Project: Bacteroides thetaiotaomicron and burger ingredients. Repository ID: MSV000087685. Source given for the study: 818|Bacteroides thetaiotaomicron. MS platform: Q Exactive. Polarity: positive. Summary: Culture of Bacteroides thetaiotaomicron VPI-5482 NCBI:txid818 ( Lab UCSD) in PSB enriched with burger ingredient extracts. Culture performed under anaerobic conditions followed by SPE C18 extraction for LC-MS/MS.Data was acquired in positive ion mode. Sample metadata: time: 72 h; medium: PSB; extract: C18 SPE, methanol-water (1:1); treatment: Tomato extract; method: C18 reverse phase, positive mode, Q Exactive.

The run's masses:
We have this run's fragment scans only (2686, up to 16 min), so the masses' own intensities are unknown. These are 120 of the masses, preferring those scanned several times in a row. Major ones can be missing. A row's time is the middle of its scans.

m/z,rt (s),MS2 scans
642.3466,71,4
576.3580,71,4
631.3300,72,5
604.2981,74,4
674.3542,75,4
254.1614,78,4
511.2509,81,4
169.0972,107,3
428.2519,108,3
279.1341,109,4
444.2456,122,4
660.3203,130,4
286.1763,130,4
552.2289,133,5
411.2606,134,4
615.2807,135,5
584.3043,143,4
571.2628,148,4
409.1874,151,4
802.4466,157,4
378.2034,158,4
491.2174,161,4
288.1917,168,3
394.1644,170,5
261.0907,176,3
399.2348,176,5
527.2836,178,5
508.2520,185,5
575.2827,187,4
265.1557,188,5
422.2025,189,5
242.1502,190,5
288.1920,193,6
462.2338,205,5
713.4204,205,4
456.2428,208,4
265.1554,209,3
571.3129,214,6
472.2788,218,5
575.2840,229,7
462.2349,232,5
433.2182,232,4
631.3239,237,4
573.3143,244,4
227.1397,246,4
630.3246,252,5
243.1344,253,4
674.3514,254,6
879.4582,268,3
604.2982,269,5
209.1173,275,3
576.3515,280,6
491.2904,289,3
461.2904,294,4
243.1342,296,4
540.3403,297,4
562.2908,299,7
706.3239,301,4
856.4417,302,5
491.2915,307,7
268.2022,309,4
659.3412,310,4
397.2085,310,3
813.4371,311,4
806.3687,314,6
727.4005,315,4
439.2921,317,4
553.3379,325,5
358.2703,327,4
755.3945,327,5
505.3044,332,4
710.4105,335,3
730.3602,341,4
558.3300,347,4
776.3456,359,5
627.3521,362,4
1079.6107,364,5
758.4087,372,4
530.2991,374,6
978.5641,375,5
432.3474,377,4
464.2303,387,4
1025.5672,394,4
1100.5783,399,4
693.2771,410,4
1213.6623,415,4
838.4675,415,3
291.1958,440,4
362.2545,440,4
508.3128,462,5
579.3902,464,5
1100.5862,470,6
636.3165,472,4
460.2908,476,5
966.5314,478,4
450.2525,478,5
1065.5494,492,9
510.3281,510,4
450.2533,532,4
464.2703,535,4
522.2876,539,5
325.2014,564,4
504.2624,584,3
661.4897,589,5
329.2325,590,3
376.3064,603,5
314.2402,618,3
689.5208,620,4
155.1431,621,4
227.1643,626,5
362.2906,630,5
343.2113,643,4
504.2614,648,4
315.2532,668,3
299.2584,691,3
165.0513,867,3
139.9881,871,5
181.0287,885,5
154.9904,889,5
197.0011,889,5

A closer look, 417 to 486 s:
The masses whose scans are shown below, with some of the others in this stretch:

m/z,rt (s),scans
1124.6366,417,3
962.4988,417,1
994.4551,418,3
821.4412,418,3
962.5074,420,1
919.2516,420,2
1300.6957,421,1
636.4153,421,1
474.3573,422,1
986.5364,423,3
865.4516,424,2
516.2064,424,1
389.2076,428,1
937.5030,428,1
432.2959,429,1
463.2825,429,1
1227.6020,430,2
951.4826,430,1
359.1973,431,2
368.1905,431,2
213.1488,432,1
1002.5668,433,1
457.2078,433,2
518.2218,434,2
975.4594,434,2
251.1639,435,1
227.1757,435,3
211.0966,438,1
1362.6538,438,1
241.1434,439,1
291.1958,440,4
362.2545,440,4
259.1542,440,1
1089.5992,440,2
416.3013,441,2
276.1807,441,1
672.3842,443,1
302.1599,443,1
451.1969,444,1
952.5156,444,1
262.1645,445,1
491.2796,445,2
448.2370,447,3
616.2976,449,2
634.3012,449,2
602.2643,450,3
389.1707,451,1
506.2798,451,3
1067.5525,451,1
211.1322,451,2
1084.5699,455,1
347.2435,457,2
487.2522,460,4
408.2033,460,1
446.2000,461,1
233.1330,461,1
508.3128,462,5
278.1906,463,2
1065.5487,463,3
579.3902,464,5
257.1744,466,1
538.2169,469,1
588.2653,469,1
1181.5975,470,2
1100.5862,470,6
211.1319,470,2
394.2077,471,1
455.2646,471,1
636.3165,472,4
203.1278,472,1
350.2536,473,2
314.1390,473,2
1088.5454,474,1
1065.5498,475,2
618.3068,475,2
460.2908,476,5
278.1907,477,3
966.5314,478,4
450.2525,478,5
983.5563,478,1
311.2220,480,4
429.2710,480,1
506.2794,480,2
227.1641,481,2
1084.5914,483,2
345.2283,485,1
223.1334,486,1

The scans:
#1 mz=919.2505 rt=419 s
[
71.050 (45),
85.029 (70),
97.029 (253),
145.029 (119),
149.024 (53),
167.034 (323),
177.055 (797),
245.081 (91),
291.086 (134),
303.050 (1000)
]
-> Ion formula C42H47O23+; adduct and structure open. Estimated probability 1.00. Class: Flavonoids.
Peak formulas, by exact mass:
  303.050: C15H11O7+
  291.086: C15H15O6+
  245.081: C14H13O4+
  177.055: C10H9O3+
  167.034: C8H7O4+
  149.024: C8H5O3+
  145.029: C9H5O2+
  97.029: C5H5O2+
  85.029: C4H5O2+
  71.050: C4H7O+

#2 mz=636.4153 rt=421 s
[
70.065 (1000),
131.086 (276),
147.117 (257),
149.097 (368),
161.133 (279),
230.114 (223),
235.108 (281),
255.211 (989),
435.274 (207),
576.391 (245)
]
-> Low-mass fragments fit 161.133 C12H17+, 149.097 C10H13O+, 147.117 C11H15+, 131.086 C10H11+, 70.065 C4H8N+.

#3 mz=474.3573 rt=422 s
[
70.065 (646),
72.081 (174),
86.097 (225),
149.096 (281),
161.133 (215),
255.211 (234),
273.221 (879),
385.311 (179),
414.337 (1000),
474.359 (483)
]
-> Tentative composition C29H48NO4+. Estimated probability 0.80. Class: Steroids and steroid derivatives.
Peak formulas, by exact mass:
  474.359: precursor
  414.337: C27H44NO2+
  385.311: C26H41O2+
  273.221: C19H29O+
  255.211: C19H27+
  161.133: C12H17+
  149.096: C10H13O+
  86.097: C5H12N+
  72.081: C4H10N+
  70.065: C4H8N+

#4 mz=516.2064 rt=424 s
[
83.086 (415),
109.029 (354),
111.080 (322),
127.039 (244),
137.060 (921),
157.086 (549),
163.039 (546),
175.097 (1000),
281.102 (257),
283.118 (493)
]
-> C23H34NO12+; most likely C23H30O12 as [M+NH4]+. No structure assigned. Estimated probability 0.97.
Peak formulas, by exact mass:
  283.118: C14H19O6+
  281.102: C14H17O6+
  175.097: C8H15O4+
  163.039: C9H7O3+
  157.086: C8H13O3+
  137.060: C8H9O2+
  127.039: C6H7O3+
  111.080: C7H11O+
  109.029: C6H5O2+
  83.086: C6H11+

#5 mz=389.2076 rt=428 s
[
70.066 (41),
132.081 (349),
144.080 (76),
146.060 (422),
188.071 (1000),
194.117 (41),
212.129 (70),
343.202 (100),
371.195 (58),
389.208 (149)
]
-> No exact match. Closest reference: a known compound, CCC(C)C(NC(Cc1c[nH]c2ccccc12)C(=O)O)C(=O)O ([M+H]+ 319.1652), shifted by +70.0419 (+C4H6O). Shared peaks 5, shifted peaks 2. Formula C21H28N2O5, [M+H]+. The scaffold is a hypothesis.
Peak formulas, by exact mass:
  389.208: precursor
  343.202: C20H27N2O3+
  212.129: C11H18NO3+
  188.071: C11H10NO2+
  146.060: C9H8NO+
  144.080: C10H10N+
  132.081: C9H10N+

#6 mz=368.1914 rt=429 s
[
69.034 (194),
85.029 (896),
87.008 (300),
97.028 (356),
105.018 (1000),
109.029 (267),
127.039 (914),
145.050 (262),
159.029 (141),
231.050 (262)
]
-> C15H30NO9+; most likely C15H26O9 as [M+NH4]+. No structure assigned. Estimated probability 1.00. Class: Fatty Acyls.
Peak formulas, by exact mass:
  159.029: C6H7O5+
  145.050: C6H9O4+
  127.039: C6H7O3+
  109.029: C6H5O2+
  105.018: C3H5O4+
  97.028: C5H5O2+
  87.008: C3H3O3+
  85.029: C4H5O2+
  69.034: C4H5O+
Ranked candidates for C15H26O9 [M+NH4]+:
  CCCCCCOC1OC(COC(=O)CC(=O)O)C(O)C(O)C1O (in silico) 0.18
  none of these 0.82

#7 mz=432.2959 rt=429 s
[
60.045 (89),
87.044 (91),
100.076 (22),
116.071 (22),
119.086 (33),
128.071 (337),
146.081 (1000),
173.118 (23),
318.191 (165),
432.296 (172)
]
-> Tentative composition C22H42NO7+. Estimated probability 0.76.
Peak formulas, by exact mass:
  432.296: precursor
  318.191: C15H28NO6+
  146.081: C6H12NO3+
  128.071: C6H10NO2+
  87.044: C4H7O2+
  60.045: C2H6NO+

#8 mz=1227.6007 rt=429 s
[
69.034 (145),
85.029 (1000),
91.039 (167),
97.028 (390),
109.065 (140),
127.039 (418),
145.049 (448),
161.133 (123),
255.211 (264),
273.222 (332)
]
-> Ion formula C57H95O28+; adduct and structure open. Estimated probability 0.97.
Peak formulas, by exact mass:
  273.222: C19H29O+
  255.211: C19H27+
  161.133: C12H17+
  145.049: C6H9O4+
  127.039: C6H7O3+
  109.065: C7H9O+
  97.028: C5H5O2+
  91.039: C3H7O3+
  85.029: C4H5O2+
  69.034: C4H5O+

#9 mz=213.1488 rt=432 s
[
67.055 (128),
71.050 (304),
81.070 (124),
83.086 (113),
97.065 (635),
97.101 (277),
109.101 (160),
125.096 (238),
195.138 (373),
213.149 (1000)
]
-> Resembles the [M+H-H2O]+ spectrum of 12-Hydroxy lauric acid (O=C(O)CCCCCCCCCCCO, m/z 199.1693); the precursor differs by +O -H2. (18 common, 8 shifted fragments) That gives C12H21O3+. The formula is firmer than the structure.
Peak formulas, by exact mass:
  213.149: precursor
  195.138: C12H19O2+
  125.096: C8H13O+
  109.101: C8H13+
  97.101: C7H13+
  97.065: C6H9O+
  83.086: C6H11+
  81.070: C6H9+
  71.050: C4H7O+
  67.055: C5H7+

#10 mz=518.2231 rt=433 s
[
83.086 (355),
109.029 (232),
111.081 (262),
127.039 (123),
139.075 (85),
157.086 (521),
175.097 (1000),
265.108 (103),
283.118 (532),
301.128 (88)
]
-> Formula candidates: C23H36NO12+, score 0.90. Top candidate: [M+NH4]+ of C23H32O12. If C23H36NO12+: peaks explained: 301.128 C14H21O7+, 283.118 C14H19O6+, 265.108 C14H17O5+, 175.097 C8H15O4+, 157.086 C8H13O3+, 139.075 C8H11O2+, 127.039 C6H7O3+, 111.081 C7H11O+, 109.029 C6H5O2+, 83.086 C6H11+.

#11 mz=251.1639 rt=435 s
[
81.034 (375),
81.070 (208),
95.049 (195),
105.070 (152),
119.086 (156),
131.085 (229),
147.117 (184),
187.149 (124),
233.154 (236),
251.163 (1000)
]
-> Level 3: C15H22O3 | [M+H]+ | C=C(C(=O)O)C1CCC2(C)CCCC(=C)C2C1O or isomer.
Peak formulas, by exact mass:
  251.163: precursor
  187.149: C14H19+
  147.117: C11H15+
  131.085: C10H11+
  119.086: C9H11+
  105.070: C8H9+
  95.049: C6H7O+
  81.070: C6H9+
  81.034: C5H5O+

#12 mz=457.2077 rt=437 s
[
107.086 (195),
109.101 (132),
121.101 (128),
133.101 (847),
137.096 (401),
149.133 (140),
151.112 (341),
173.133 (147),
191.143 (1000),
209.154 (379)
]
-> Ion formula C22H33O10+; adduct and structure open. Estimated probability 1.00.
Peak formulas, by exact mass:
  209.154: C13H21O2+
  191.143: C13H19O+
  173.133: C13H17+
  151.112: C10H15O+
  149.133: C11H17+
  137.096: C9H13O+
  133.101: C10H13+
  121.101: C9H13+
  109.101: C8H13+
  107.086: C8H11+

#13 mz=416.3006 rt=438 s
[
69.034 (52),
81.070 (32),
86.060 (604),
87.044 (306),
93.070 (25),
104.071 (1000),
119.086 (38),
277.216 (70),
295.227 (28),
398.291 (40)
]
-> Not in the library, but it fragments like 3-hydroxyhexadecanoyl GABA (CCCCCCCCCCCCCC(O)CC(=O)NCCCC(=O)O) offset by +58.0055 = +C2H2O2. (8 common, 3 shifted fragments) Formula C22H41NO6, [M+H]+. The scaffold is a hypothesis.
Peak formulas, by exact mass:
  398.291: C22H40NO5+
  295.227: C18H31O3+
  104.071: C4H10NO2+
  93.070: C7H9+
  87.044: C4H7O2+
  86.060: C4H8NO+
  81.070: C6H9+
  69.034: C4H5O+

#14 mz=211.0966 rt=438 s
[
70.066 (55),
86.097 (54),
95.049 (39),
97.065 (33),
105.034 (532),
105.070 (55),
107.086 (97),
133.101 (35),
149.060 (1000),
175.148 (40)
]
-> C11H15O4+; most likely C11H14O4 as [M+H]+. No structure assigned. Estimated probability 0.98.
Peak formulas, by exact mass:
  149.060: C9H9O2+
  107.086: C8H11+
  105.070: C8H9+
  105.034: C7H5O+
Ranked candidates for C11H14O4 [M+H]+:
  2-(2-Hydroxyethoxy)ethyl benzoate, O=C(OCCOCCO)c1ccccc1 0.37
  none of these 0.63

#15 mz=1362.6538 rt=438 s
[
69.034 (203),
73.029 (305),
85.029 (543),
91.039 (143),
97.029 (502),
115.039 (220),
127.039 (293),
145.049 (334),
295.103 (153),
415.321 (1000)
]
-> Low-mass fragments fit 127.039 C6H7O3+, 115.039 C5H7O3+, 97.029 C5H5O2+, 91.039 C3H7O3+, 85.029 C4H5O2+, 73.029 C3H5O2+, 69.034 C4H5O+.

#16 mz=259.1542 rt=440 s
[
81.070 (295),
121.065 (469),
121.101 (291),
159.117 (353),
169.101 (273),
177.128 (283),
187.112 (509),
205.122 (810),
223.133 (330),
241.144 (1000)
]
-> C13H23O5+; most likely C13H22O5 as [M+H]+. No structure assigned. Estimated probability 0.98.
Peak formulas, by exact mass:
  241.144: C13H21O4+
  223.133: C13H19O3+
  205.122: C13H17O2+
  187.112: C13H15O+
  177.128: C12H17O+
  169.101: C13H13+
  159.117: C12H15+
  121.101: C9H13+
  121.065: C8H9O+
  81.070: C6H9+
Ranked candidates for C13H22O5 [M+H]+:
  O=C(O)CCCCCCCCC(=O)CCC(=O)O (in silico) 0.12
  7-oxotridecanedioic acid, O=C(O)CCCCCC(=O)CCCCCC(=O)O 0.04
  none of these 0.84

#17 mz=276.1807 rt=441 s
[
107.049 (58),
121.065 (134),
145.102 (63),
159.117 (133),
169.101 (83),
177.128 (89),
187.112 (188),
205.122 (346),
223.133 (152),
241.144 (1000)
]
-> Elutes with scan 16, and the two masses fit one molecule, C13H22O5, as [M+H]+ there and [M+NH4]+ here. So this ion is probably C13H26NO5+.
Peak formulas, by exact mass:
  241.144: C13H21O4+
  223.133: C13H19O3+
  205.122: C13H17O2+
  187.112: C13H15O+
  177.128: C12H17O+
  159.117: C12H15+
  145.102: C11H13+
  121.065: C8H9O+
  107.049: C7H7O+
Ranked candidates for C13H22O5 [M+NH4]+:
  O=C(O)CCCCCCCCC(=O)CCC(=O)O (in silico) 0.08
  6-oxotridecanedioic acid, O=C(O)CCCCCCC(=O)CCCCC(=O)O 0.08
  2-oxotridecanedioic acid, O=C(O)CCCCCCCCCCC(=O)C(=O)O 0.05
  none of these 0.79

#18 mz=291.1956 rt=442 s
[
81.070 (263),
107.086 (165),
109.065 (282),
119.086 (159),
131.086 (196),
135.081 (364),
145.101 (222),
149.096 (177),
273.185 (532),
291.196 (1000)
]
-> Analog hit: FA 18:3;O2 | [M+H-H2O]+ | delta -2.0157 | -H2. (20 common, 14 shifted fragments) That gives C18H27O3+. The formula is firmer than the structure.
Peak formulas, by exact mass:
  291.196: precursor
  273.185: C18H25O2+
  149.096: C10H13O+
  145.101: C11H13+
  135.081: C9H11O+
  131.086: C10H11+
  119.086: C9H11+
  109.065: C7H9O+
  107.086: C8H11+
  81.070: C6H9+

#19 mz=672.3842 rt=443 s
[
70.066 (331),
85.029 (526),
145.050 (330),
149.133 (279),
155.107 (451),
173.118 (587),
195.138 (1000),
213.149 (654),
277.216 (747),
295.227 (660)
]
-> Low-mass fragments fit 173.118 C9H17O3+, 155.107 C9H15O2+, 149.133 C11H17+, 145.050 C6H9O4+, 85.029 C4H5O2+, 70.066 C4H8N+.

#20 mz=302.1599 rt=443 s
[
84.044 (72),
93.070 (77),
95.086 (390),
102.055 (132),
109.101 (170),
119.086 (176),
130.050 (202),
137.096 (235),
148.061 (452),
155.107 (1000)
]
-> C14H24NO6+; most likely C14H23NO6 as [M+H]+. No structure assigned. Estimated probability 0.92.
Peak formulas, by exact mass:
  155.107: C9H15O2+
  148.061: C5H10NO4+
  137.096: C9H13O+
  130.050: C5H8NO3+
  119.086: C9H11+
  109.101: C8H13+
  102.055: C4H8NO2+
  95.086: C7H11+
  93.070: C7H9+
  84.044: C4H6NO+

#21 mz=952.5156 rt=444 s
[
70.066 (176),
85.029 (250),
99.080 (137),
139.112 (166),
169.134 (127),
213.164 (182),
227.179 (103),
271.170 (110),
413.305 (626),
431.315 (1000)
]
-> Low-mass fragments fit 169.134 C9H17N2O+, 139.112 C9H15O+, 99.080 C6H11O+, 85.029 C4H5O2+, 70.066 C4H8N+.

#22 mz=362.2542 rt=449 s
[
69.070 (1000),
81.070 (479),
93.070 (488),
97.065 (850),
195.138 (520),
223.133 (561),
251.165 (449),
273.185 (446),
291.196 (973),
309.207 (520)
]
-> C18H36NO6+; most likely C18H32O6 as [M+NH4]+. No structure assigned. Estimated probability 0.98.
Peak formulas, by exact mass:
  309.207: C18H29O4+
  291.196: C18H27O3+
  273.185: C18H25O2+
  251.165: C15H23O3+
  195.138: C12H19O2+
  97.065: C6H9O+
  93.070: C7H9+
  81.070: C6H9+
  69.070: C5H9+
Ranked candidates for C18H32O6 [M+NH4]+:
  delta14-9-PhytoF, CCC(O)C=CC(O)C1CC(O)C(CCCCCCCC(=O)O)O1 0.05
  delta10-13-PhytoF, CCC1OC(C(O)C=CC(O)CCCCCCCC(=O)O)CC1O 0.04
  delta14-10-PhytoF, CCC(O)C=CC1OC(C(O)CCCCCCCC(=O)O)CC1O 0.04
  FA 18:2+4O, CCC(O)C1CC(O)C(C=CC(O)CCCCCCCC(=O)O)O1 0.03
  none of these 0.84

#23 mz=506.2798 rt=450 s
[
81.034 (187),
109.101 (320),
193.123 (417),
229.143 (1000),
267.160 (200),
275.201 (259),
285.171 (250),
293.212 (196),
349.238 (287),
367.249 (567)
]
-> Low-mass fragments fit 109.101 C8H13+, 81.034 C5H5O+. Formula candidates: C24H46NO6P2+, score 0.37; C24H44NO8S+, score 0.09.

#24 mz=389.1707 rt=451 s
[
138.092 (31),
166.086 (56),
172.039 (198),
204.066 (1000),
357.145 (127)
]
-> C20H25N2O6+; most likely C20H24N2O6 as [M+H]+. No structure assigned. Estimated probability 0.74.
Peak formulas, by exact mass:
  357.145: C19H21N2O5+
  204.066: C11H10NO3+
  172.039: C10H6NO2+
  166.086: C9H12NO2+

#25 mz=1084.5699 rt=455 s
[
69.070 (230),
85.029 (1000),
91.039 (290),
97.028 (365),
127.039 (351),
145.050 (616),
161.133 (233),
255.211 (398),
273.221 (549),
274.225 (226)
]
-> Tentative composition C54H86NO21+. Estimated probability 0.55.
Peak formulas, by exact mass:
  273.221: C19H29O+
  255.211: C19H27+
  161.133: C12H17+
  145.050: C6H9O4+
  127.039: C6H7O3+
  97.028: C5H5O2+
  91.039: C3H7O3+
  85.029: C4H5O2+
  69.070: C5H9+

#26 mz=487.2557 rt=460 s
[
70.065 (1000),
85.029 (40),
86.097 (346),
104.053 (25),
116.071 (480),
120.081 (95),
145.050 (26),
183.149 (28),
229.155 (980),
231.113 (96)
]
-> Ion formula C25H35N4O6+; adduct and structure open. Estimated probability 0.99.
Peak formulas, by exact mass:
  231.113: C13H15N2O2+
  229.155: C11H21N2O3+
  120.081: C8H10N+
  116.071: C5H10NO2+
  86.097: C5H12N+
  70.065: C4H8N+

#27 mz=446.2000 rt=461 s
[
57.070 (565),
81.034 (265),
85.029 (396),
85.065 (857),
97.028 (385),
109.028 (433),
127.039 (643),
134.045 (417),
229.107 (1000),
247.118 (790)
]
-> Low-mass fragments fit 127.039 C6H7O3+, 109.028 C6H5O2+, 97.028 C5H5O2+, 85.065 C5H9O+, 85.029 C4H5O2+, 81.034 C5H5O+, 57.070 C4H9+. Formula candidates: C18H33NNaO10+, score 0.15.

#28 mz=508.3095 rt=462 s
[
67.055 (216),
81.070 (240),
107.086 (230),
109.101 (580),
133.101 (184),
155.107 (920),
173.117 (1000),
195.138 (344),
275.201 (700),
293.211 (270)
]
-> Tentative composition C24H46NO10+. Estimated probability 0.78.
Peak formulas, by exact mass:
  275.201: C18H27O2+
  195.138: C12H19O2+
  173.117: C9H17O3+
  155.107: C9H15O2+
  133.101: C10H13+
  109.101: C8H13+
  107.086: C8H11+
  81.070: C6H9+
  67.055: C5H7+

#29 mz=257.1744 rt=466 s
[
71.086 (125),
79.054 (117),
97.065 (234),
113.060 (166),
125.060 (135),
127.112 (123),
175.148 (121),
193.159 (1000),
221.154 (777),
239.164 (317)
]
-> Ion formula C14H25O4+; adduct and structure open. Estimated probability 1.00.
Peak formulas, by exact mass:
  239.164: C14H23O3+
  221.154: C14H21O2+
  193.159: C13H21O+
  175.148: C13H19+
  127.112: C8H15O+
  125.060: C7H9O2+
  113.060: C6H9O2+
  97.065: C6H9O+
  79.054: C6H7+
  71.086: C5H11+

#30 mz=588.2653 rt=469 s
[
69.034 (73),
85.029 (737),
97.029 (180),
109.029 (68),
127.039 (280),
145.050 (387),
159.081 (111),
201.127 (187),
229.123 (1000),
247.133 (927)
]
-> C27H42NO13+; most likely C27H38O13 as [M+NH4]+. No structure assigned. Estimated probability 0.99.
Peak formulas, by exact mass:
  247.133: C15H19O3+
  229.123: C15H17O2+
  201.127: C14H17O+
  159.081: C11H11O+
  145.050: C6H9O4+
  127.039: C6H7O3+
  109.029: C6H5O2+
  97.029: C5H5O2+
  85.029: C4H5O2+
  69.034: C4H5O+

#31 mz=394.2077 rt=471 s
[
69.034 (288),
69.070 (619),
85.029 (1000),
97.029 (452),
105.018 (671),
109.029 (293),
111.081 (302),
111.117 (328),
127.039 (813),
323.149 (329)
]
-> C17H32NO9+; most likely C17H28O9 as [M+NH4]+. No structure assigned. Estimated probability 0.95.
Peak formulas, by exact mass:
  323.149: C17H23O6+
  127.039: C6H7O3+
  111.117: C8H15+
  111.081: C7H11O+
  109.029: C6H5O2+
  105.018: C3H5O4+
  97.029: C5H5O2+
  85.029: C4H5O2+
  69.070: C5H9+
  69.034: C4H5O+
Ranked candidates for C17H28O9 [M+NH4]+:
  C=CCCCCCCOC1OC(COC(=O)CC(=O)O)C(O)C(O)C1O (in silico) 0.14
  none of these 0.86

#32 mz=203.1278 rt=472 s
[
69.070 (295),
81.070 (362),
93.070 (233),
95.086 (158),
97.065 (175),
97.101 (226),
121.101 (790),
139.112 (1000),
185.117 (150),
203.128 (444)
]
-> Sebacic acid, C10H18O4, [M+H]+, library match (level 2). SMILES O=C(O)CCCCCCCCC(=O)O In shorthand, FA 10:1;O2.
Peak formulas, by exact mass:
  203.128: precursor
  139.112: C9H15O+
  121.101: C9H13+
  97.101: C7H13+
  97.065: C6H9O+
  95.086: C7H11+
  93.070: C7H9+
  81.070: C6H9+
  69.070: C5H9+

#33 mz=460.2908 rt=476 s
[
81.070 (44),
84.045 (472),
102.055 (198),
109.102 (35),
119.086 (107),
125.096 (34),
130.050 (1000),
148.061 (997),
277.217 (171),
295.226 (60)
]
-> C23H42NO8+; most likely C23H41NO8 as [M+H]+. No structure assigned. Estimated probability 0.95.
Peak formulas, by exact mass:
  295.226: C18H31O3+
  277.217: C18H29O2+
  148.061: C5H10NO4+
  130.050: C5H8NO3+
  119.086: C9H11+
  102.055: C4H8NO2+
  84.045: C4H6NO+
  81.070: C6H9+

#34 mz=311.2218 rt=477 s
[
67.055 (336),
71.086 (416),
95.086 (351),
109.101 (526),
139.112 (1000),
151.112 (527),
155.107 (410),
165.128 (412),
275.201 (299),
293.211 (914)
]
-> Level 3: related to FA 18:3;O, with +O (+15.9949 Da). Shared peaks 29, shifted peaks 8. So [M+H]+ of C18H30O4. The link is tentative.
Peak formulas, by exact mass:
  293.211: C18H29O3+
  165.128: C11H17O+
  151.112: C10H15O+
  139.112: C9H15O+
  109.101: C8H13+
  95.086: C7H11+
  71.086: C5H11+
  67.055: C5H7+

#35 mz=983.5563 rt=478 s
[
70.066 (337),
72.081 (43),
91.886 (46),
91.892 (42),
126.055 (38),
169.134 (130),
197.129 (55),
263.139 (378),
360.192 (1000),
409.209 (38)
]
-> Tentative composition C48H75N10O12+. This ion alone may not settle the call. Estimated probability 0.70.
Peak formulas, by exact mass:
  263.139: C14H19N2O3+
  197.129: C10H17N2O2+
  169.134: C9H17N2O+
  72.081: C4H10N+
  70.066: C4H8N+

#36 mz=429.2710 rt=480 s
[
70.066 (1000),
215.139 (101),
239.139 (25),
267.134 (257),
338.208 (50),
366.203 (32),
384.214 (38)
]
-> Tentative composition C20H37N4O6+. Estimated probability 0.85.
Peak formulas, by exact mass:
  338.208: C17H28N3O4+
  267.134: C13H19N2O4+
  215.139: C10H19N2O3+
  70.066: C4H8N+

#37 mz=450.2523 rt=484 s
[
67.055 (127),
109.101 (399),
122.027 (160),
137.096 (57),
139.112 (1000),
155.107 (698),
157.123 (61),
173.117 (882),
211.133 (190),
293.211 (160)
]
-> C21H40NO7S+; most likely C21H39NO7S as [M+H]+. No structure assigned. Estimated probability 0.88.
Peak formulas, by exact mass:
  293.211: C18H29O3+
  211.133: C12H19O3+
  173.117: C9H17O3+
  157.123: C9H17O2+
  155.107: C9H15O2+
  139.112: C9H15O+
  137.096: C9H13O+
  122.027: C3H8NO2S+
  109.101: C8H13+
  67.055: C5H7+

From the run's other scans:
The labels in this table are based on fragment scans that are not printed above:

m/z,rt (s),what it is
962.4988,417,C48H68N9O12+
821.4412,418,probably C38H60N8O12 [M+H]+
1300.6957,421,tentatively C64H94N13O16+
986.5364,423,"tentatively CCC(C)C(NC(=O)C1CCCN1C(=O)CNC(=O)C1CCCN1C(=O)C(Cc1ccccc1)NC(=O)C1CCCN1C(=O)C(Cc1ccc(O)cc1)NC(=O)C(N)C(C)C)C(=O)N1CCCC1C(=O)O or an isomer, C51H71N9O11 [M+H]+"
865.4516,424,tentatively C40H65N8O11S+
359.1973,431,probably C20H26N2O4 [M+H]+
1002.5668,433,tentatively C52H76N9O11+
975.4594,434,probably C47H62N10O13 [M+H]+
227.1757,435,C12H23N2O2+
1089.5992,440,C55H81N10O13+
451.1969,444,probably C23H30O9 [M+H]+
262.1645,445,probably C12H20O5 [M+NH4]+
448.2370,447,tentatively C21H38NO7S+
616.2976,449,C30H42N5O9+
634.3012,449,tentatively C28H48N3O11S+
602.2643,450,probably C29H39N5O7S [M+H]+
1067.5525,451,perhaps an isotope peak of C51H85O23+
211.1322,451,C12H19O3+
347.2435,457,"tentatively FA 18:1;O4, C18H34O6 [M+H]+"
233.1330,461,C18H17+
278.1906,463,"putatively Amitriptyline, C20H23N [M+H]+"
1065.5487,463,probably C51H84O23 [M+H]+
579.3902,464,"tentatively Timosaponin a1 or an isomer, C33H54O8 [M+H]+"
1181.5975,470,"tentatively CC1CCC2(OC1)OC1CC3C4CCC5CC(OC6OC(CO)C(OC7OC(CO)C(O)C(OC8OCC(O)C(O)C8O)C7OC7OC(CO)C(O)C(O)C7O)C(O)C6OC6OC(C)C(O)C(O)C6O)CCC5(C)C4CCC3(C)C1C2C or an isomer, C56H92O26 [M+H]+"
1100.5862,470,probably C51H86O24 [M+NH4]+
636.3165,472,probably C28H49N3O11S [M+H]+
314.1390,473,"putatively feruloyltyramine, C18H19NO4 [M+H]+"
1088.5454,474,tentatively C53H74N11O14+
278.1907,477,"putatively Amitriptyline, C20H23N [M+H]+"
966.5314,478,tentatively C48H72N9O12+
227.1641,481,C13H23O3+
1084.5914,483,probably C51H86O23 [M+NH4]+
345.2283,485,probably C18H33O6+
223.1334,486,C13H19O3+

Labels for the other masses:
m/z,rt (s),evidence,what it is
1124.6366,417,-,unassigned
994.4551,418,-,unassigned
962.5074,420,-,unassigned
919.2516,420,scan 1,C42H47O23+
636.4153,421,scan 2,unassigned
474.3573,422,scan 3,tentatively C29H48NO4+
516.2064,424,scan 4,probably C23H30O12 [M+NH4]+
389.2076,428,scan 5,probably C21H28N2O5 [M+H]+
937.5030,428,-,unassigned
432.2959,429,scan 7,tentatively C22H42NO7+
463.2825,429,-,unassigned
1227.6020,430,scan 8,C57H95O28+
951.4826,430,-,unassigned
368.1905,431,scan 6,probably C15H26O9 [M+NH4]+
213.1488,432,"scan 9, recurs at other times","C12H21O3+ (perhaps background, or a peak's tail)"
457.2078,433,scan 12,C22H33O10+
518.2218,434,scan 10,unassigned
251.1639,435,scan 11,"tentatively C=C(C(=O)O)C1CCC2(C)CCCC(=C)C2C1O or an isomer, C15H22O3 [M+H]+"
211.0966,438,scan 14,probably C11H14O4 [M+H]+
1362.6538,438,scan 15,unassigned
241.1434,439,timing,probably [M+H-H2O]+ of the molecule that gives 259.1542 (C13H22O5)
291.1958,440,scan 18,C18H27O3+
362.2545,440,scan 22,probably C18H32O6 [M+NH4]+
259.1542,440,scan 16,probably C13H22O5 [M+H]+
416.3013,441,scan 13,probably C22H41NO6 [M+H]+
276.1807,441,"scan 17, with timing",probably [M+NH4]+ of the molecule that gives 259.1542 (C13H22O5)
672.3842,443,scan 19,unassigned
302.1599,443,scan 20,probably C14H23NO6 [M+H]+
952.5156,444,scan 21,unassigned
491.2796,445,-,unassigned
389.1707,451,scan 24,probably C20H24N2O6 [M+H]+
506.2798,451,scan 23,unassigned
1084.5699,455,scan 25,tentatively C54H86NO21+
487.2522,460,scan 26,C25H35N4O6+
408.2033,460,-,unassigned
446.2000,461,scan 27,unassigned
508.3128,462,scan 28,tentatively C24H46NO10+
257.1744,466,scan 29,C14H25O4+
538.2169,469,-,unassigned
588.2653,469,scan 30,probably C27H38O13 [M+NH4]+
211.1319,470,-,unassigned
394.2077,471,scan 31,probably C17H28O9 [M+NH4]+
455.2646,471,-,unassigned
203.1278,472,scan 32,"putatively Sebacic acid, C10H18O4 [M+H]+"
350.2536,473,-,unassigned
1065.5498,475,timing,probably [M+H-H2O]+ of the molecule that gives 1100.5862 (C51H86O24)
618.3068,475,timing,probably [M+H-H2O]+ of the molecule that gives 636.3165 (C28H49N3O11S)
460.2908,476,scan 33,probably C23H41NO8 [M+H]+
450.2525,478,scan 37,probably C21H39NO7S [M+H]+
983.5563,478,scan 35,tentatively C48H75N10O12+
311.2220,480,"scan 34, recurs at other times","probably C18H30O4 [M+H]+ (perhaps background, or a peak's tail)"
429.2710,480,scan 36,tentatively C20H37N4O6+
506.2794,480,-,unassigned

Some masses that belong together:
- At 440 s, 3 masses probably come from one molecule, C13H22O5: 259.1542 [M+H]+, 276.1807 [M+NH4]+ and 241.1434 [M+H-H2O]+.
- At 470 s, 2 masses probably come from one molecule, C51H86O24: 1100.5862 [M+NH4]+ and 1065.5498 [M+H-H2O]+.
- At 472 s, 2 masses probably come from one molecule, C28H49N3O11S: 636.3165 [M+H]+ and 618.3068 [M+H-H2O]+.